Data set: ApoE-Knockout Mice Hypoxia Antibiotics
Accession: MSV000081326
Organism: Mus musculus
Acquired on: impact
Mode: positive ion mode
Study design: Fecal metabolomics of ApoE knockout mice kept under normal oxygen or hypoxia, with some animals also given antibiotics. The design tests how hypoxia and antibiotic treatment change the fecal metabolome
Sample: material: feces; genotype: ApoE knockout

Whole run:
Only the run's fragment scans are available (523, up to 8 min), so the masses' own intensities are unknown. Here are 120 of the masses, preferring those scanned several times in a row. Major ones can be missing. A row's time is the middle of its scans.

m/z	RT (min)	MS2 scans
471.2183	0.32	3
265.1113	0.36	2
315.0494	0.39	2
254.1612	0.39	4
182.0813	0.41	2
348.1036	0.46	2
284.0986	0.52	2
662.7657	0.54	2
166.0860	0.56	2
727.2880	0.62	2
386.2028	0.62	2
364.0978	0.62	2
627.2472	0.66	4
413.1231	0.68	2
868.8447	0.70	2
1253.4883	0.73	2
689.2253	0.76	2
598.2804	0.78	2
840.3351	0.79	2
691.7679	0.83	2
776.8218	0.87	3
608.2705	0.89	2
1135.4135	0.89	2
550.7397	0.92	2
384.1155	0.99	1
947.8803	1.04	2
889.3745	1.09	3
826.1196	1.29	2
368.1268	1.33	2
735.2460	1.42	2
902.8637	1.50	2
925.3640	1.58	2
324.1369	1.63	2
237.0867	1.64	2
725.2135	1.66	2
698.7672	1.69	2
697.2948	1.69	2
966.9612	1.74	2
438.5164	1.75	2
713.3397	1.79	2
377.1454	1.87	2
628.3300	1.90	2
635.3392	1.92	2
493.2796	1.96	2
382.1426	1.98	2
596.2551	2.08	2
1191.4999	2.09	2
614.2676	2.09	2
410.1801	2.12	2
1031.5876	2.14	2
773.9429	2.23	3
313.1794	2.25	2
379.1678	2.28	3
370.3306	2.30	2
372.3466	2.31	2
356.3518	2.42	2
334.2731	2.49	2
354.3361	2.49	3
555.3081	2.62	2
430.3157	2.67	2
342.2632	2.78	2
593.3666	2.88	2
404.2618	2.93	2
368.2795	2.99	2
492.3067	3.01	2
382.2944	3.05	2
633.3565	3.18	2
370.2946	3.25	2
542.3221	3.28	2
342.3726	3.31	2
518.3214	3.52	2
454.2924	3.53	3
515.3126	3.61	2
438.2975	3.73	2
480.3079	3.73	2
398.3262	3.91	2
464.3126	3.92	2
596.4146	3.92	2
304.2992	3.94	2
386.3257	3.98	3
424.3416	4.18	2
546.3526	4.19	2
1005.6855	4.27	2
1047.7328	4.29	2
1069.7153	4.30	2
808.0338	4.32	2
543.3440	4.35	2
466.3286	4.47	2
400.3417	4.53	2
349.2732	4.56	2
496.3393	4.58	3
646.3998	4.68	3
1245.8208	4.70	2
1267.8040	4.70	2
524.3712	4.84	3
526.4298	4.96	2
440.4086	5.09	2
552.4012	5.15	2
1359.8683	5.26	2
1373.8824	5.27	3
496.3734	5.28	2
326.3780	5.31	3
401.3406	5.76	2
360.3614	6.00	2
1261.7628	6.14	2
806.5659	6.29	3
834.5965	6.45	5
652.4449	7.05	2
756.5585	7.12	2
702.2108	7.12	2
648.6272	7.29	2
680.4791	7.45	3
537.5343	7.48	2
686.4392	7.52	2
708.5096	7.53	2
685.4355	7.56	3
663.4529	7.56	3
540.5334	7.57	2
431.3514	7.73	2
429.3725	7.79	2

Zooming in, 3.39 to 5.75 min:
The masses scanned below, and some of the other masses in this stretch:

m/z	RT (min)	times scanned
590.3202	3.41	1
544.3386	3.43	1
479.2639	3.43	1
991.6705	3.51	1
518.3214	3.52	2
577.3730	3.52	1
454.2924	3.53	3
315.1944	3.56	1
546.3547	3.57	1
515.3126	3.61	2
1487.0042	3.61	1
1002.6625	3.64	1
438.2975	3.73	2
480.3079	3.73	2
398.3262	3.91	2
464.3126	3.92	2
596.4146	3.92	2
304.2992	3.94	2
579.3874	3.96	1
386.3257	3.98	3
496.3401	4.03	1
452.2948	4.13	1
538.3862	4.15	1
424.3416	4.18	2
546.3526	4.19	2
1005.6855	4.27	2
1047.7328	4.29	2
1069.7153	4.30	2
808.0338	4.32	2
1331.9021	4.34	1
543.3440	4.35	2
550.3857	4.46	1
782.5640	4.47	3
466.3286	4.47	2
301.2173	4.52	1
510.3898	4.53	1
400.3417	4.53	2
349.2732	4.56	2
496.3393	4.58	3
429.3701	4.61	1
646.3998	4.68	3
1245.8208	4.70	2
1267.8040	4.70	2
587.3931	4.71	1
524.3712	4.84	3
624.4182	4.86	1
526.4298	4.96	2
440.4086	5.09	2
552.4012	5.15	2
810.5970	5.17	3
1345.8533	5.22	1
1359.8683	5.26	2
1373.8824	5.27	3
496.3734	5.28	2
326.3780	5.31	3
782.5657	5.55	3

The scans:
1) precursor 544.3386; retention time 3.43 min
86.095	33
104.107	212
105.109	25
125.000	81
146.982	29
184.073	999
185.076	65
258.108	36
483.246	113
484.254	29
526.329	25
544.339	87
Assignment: Probably LPC 20:4, C28H50NO7P, as [M+H]+.
Peak assignments:
- 104.107 = C5H14NO+
- 125.000 = C2H6O4P+
- 184.073 = C5H15NO4P+
- 544.339 = C28H51NO7P+ precursor

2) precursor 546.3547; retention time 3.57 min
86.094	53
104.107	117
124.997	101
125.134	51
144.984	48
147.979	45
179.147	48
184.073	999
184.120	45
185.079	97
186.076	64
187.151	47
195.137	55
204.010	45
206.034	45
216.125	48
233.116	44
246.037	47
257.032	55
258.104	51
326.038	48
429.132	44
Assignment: Fragments are those of a lysophosphatidylcholine. Mass fits LPC 20:3, C28H52NO7P, as [M+H]+. Double-bond position and branching are not determined.
Peak assignments:
- 104.107 = C5H14NO+
- 147.979 = C3H3NO4P+
- 184.073 = C5H15NO4P+
- 195.137 = C12H19O2+

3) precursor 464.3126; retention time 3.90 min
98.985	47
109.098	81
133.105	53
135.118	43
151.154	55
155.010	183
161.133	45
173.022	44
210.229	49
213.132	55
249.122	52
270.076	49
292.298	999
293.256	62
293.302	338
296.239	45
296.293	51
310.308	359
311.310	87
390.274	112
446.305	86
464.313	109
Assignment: Composition C23H47NO6P+; not identified further. This scan alone may not settle the call.

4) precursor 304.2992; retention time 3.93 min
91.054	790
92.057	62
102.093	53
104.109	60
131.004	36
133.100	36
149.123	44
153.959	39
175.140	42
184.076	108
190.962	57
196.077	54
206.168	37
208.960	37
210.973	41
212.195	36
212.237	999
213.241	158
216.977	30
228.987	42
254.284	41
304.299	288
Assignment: Composition C21H38N+; not identified further. Class: Benzene and substituted derivatives. This scan alone may not settle the call.
Peak assignments:
- 91.054 = C7H7+
- 212.237 = C14H30N+ (C7H8 lost)
- 254.284 = C17H36N+ (C4H2 lost)
- 304.299 = C21H38N+ precursor

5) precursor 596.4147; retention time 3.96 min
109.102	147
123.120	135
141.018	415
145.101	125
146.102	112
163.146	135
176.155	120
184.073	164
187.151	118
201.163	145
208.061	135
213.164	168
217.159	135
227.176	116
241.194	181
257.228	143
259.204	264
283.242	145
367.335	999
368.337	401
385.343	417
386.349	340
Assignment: Ion C33H58NO8+, likely [M+NH4]+ of C33H54O8; structure open.

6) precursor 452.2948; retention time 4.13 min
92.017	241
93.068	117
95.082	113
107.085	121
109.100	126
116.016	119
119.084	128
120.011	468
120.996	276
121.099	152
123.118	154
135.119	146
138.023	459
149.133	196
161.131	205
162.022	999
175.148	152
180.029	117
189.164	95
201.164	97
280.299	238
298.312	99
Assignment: By mass alone: 107.085 C8H11+. Formula: undetermined. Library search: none.

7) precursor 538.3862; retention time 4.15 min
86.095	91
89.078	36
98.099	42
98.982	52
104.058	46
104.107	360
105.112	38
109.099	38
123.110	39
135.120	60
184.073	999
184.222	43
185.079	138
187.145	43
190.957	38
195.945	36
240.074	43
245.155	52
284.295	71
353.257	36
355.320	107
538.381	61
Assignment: Ion C27H57NO7P+, likely [M+H]+ of C27H56NO7P; structure open. Class: Glycerophospholipids.
Peak assignments:
- 104.107 = C5H14NO+
- 184.073 = C5H15NO4P+
- 284.295 = C18H38NO+
- 355.320 = C22H43O3+

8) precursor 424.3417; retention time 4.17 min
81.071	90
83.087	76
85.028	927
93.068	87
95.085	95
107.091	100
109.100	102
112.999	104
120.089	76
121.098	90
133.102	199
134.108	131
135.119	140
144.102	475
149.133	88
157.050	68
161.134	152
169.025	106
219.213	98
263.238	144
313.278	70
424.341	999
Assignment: acylcarnitine; CAR 18:2; C25H45NO4; [M+H]+.
Peak assignments:
- 81.071 = C6H9+
- 85.028 = C4H5O2+
- 95.085 = C7H11+
- 109.100 = C8H13+
- 144.102 = C7H14NO2+
- 149.133 = C11H17+
- 157.050 = C7H9O4+
- 424.341 = C25H46NO4+ precursor

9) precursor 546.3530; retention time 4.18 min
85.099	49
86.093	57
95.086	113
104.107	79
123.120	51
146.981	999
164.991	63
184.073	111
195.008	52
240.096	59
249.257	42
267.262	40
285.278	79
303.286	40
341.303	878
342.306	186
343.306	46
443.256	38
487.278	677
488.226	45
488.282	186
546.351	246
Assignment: Tentatively the lipid LPC 18:0 or its isomer PC O-18:0 (C26H54NO7P, [M+Na]+). This scan alone may not settle the call.
Peak assignments:
- 95.086 = C7H11+
- 104.107 = C5H14NO+
- 146.981 = C2H5NaO4P+
- 249.257 = C18H33+
- 285.278 = C18H37O2+
- 487.278 = C23H45NaO7P+ (C3H9N lost)
- 546.351 = C26H54NNaO7P+ precursor

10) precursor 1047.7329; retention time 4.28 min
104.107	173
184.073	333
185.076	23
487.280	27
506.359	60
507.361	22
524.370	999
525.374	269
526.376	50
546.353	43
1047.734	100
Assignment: Composition C52H109N2O14P2+; not identified further. Much of the strong signal is not assigned to this ion.

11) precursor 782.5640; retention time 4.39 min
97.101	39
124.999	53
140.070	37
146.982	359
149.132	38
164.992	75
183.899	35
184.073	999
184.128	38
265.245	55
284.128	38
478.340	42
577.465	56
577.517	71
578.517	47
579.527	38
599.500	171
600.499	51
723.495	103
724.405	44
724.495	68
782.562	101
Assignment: Composition C42H82NNaO8P+; not identified further. Class: Glycerophospholipids.
Peak assignments:
- 146.982 = C2H5NaO4P+
- 164.992 = C2H7NaO5P+
- 478.340 = C26H50NNaO3P+
- 599.500 = C37H68NaO4+
- 723.495 = C39H73NaO8P+ (C3H9N lost)
- 782.562 = C42H82NNaO8P+ precursor

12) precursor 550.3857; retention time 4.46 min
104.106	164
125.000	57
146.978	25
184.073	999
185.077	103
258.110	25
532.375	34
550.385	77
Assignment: [M+H]+ of LPC 20:1, C28H56NO7P.
Peak assignments:
- 104.106 = C5H14NO+
- 125.000 = C2H6O4P+
- 184.073 = C5H15NO4P+
- 550.385 = C28H57NO7P+ precursor

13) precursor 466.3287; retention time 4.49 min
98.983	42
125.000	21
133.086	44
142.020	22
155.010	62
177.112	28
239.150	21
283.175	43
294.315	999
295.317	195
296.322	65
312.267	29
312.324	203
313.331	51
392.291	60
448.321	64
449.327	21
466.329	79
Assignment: Ion C23H49NO6P+, likely [M+H]+ of C23H48NO6P; structure open. Class: Glycerophospholipids.
Ranked candidates for C23H48NO6P [M+H]+:
- CCCCCCCCC=CCCCCCCCCNCCOP(=O)(O)OCC(O)CO (in silico) (9%)
- none of these (91%)
Peak assignments:
- 98.983 = H4O4P+
- 155.010 = C3H8O5P+
- 294.315 = C20H40N+
- 392.291 = C20H43NO4P+ (C3H6O2 lost)
- 466.329 = C23H49NO6P+ precursor

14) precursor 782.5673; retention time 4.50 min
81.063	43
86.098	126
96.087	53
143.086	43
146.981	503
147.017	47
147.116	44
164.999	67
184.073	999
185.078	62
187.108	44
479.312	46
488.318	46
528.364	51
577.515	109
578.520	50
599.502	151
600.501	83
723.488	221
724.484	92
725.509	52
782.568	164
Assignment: Composition C42H82NNaO8P+; not identified further. Class: Glycerophospholipids.
Peak assignments:
- 143.086 = C11H11+
- 146.981 = C2H5NaO4P+
- 147.116 = C11H15+
- 479.312 = C24H48O7P+
- 528.364 = C25H55NO8P+
- 577.515 = C35H70NaO4+
- 599.502 = C39H67O4+
- 725.509 = C39H75NaO8P+ (C3H7N lost)
- 782.568 = C42H82NNaO8P+ precursor

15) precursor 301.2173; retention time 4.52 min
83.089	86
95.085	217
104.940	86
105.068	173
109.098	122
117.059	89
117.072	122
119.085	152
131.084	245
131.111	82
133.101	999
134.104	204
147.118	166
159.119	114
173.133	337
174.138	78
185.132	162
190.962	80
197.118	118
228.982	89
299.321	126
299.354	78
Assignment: By mass alone: 133.101 C10H13+, 119.085 C9H11+. Formula: undetermined. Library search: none.

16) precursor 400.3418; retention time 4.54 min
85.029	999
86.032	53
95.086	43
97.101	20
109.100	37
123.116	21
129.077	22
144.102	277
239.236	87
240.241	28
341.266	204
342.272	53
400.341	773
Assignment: Fragments are those of a acylcarnitine. Mass fits CAR 16:0, C23H45NO4, as [M+H]+.
Peak assignments:
- 85.029 = C4H5O2+
- 95.086 = C7H11+
- 144.102 = C7H14NO2+
- 239.236 = C16H31O+
- 400.341 = C23H46NO4+ precursor

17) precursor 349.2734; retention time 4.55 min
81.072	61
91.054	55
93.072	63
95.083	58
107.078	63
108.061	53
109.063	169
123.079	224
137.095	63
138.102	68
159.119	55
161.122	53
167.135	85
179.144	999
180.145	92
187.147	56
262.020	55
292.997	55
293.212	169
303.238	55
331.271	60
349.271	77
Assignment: Composition C22H37O3+; not identified further.
Ranked candidates for C22H36O3 [M+H]+:
- 12,15-Epoxy-13,14-dimethyleicosa-10,12,14-trienoic acid, CCCCCc1oc(C=CCCCCCCCCC(=O)O)c(C)c1C (15%)
- CCCC=Cc1oc(CCCCCCCCCCC(=O)O)c(C)c1C (4%)
- none of these (81%)
Peak assignments:
- 91.054 = C7H7+
- 123.079 = C8H11O+
- 179.144 = C12H19O+
- 187.147 = C14H19+
- 349.271 = C22H37O3+ precursor

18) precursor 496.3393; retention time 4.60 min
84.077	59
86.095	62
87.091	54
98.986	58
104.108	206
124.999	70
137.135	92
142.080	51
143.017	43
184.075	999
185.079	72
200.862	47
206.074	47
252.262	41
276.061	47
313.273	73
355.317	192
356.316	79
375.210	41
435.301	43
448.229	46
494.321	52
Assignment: Composition C24H51NO7P+; not identified further.
Peak assignments:
- 124.999 = C2H6O4P+
- 313.273 = C19H37O3+
- 356.316 = C21H42NO3+

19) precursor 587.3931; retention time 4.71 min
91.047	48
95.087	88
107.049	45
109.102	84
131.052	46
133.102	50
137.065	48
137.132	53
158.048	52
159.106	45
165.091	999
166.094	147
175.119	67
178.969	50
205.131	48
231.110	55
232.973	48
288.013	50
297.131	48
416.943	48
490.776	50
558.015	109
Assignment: Composition C35H55O7+; not identified further. Class: Prenol lipids.
Peak assignments:
- 107.049 = C7H7O+
- 137.132 = C10H17+
- 165.091 = C10H13O2+

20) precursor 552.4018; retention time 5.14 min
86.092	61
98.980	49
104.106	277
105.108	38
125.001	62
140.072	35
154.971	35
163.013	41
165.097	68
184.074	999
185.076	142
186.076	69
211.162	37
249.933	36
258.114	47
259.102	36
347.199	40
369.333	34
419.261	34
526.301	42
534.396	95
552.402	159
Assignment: Level 3: LPC 20:0 | C28H58NO7P | [M+H]+.
Peak assignments:
- 104.106 = C5H14NO+
- 184.074 = C5H15NO4P+
- 552.402 = C28H59NO7P+ precursor

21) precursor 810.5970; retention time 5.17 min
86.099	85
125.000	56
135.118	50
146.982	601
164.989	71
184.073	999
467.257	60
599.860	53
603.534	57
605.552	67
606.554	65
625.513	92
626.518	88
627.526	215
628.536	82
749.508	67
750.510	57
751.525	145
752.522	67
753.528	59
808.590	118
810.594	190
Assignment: Composition C44H86NNaO8P+; not identified further. Class: Glycerophospholipids.
Peak assignments:
- 146.982 = C2H5NaO4P+
- 603.534 = C39H71O4+
- 751.525 = C41H77NaO8P+ (C3H9N lost)
- 752.522 = C40H76NNaO8P+ (C4H10 lost)
- 810.594 = C44H86NNaO8P+ precursor

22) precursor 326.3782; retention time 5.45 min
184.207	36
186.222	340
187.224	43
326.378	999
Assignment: [M]+ of C22H48N: Didecyl-dimethylammonium, CCCCCCCCCC[N+](C)(C)CCCCCCCCCC, or an isomer much like it. Class: Organonitrogen compounds.
Ranked candidates for C22H48N [M]+:
- Didecyl-dimethylammonium, CCCCCCCCCC[N+](C)(C)CCCCCCCCCC (48%)
- none of these (52%)
Peak assignments:
- 186.222 = C12H28N+
- 326.378 = C22H48N+ precursor

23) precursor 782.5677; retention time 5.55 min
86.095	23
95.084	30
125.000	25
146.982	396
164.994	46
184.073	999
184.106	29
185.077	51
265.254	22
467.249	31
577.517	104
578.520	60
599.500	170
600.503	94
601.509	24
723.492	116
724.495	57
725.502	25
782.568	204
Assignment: Composition C42H82NNaO8P+; not identified further.
Peak assignments:
- 146.982 = C2H5NaO4P+
- 599.500 = C37H68NaO4+
- 723.492 = C39H73NaO8P+ (C3H9N lost)
- 782.568 = C42H82NNaO8P+ precursor

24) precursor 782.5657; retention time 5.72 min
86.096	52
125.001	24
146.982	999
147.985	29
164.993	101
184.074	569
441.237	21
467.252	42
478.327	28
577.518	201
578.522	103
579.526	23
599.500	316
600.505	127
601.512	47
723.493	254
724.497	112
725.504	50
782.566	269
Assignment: Ion C42H82NNaO8P+, likely [M+Na]+ of C42H82NO8P; structure open. Class: Glycerophospholipids.
Peak assignments:
- 86.096 = C5H12N+
- 146.982 = C2H5NaO4P+
- 467.252 = C23H41NaO6P+
- 577.518 = C37H69O4+
- 723.493 = C39H73NaO8P+ (C3H9N lost)
- 782.566 = C42H82NNaO8P+ precursor

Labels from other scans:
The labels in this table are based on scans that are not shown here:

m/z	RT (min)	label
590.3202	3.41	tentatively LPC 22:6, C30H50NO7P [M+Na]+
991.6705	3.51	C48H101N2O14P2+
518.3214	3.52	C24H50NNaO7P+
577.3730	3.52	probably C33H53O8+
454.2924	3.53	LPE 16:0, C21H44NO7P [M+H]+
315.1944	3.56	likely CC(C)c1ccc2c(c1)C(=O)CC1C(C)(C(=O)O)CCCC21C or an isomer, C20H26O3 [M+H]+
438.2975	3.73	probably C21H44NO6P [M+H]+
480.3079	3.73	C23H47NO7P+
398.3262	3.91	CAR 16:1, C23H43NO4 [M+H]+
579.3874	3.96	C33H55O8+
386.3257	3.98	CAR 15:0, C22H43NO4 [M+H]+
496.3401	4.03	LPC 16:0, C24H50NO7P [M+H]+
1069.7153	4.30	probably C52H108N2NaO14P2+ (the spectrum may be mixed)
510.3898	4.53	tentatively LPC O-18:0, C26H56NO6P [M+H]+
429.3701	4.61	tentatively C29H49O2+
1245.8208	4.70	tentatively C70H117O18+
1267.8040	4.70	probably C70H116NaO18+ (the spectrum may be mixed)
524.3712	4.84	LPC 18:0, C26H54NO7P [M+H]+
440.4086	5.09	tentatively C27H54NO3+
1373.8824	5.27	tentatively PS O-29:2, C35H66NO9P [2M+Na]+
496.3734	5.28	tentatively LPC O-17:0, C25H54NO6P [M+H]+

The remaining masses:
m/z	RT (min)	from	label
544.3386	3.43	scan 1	likely LPC 20:4, C28H50NO7P [M+H]+
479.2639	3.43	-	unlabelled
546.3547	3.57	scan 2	LPC 20:3, C28H52NO7P [M+H]+
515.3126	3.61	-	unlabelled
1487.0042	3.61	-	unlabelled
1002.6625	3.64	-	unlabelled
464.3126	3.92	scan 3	probably C23H47NO6P+
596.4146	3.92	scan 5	probably C33H54O8 [M+NH4]+
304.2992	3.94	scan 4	probably C21H38N+
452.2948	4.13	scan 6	unlabelled
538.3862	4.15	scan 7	probably C27H56NO7P [M+H]+
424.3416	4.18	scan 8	CAR 18:2, C25H45NO4 [M+H]+
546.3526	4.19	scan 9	tentatively LPC 18:0 or its isomer PC O-18:0, C26H54NO7P [M+Na]+
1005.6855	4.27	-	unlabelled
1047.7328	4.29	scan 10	probably C52H109N2O14P2+ (the spectrum may be mixed)
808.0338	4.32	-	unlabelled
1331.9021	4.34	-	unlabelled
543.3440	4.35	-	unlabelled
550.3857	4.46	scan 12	LPC 20:1, C28H56NO7P [M+H]+
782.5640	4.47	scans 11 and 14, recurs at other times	C42H82NNaO8P+ (perhaps background, or a peak's tail)
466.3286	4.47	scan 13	probably C23H48NO6P [M+H]+
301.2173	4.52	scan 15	unlabelled
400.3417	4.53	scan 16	CAR 16:0, C23H45NO4 [M+H]+
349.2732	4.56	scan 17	C22H37O3+
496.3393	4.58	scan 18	C24H51NO7P+
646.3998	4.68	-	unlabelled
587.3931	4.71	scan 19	C35H55O7+
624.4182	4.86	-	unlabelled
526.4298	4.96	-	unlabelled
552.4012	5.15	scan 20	LPC 20:0, C28H58NO7P [M+H]+
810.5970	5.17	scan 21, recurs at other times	C44H86NNaO8P+ (perhaps background, or a peak's tail)
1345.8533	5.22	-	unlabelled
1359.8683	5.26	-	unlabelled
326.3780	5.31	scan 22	Didecyl-dimethylammonium or an isomer, C22H48N [M]+, usually a lab contaminant
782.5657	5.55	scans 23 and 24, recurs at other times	probably C42H82NO8P [M+Na]+ (perhaps background, or a peak's tail)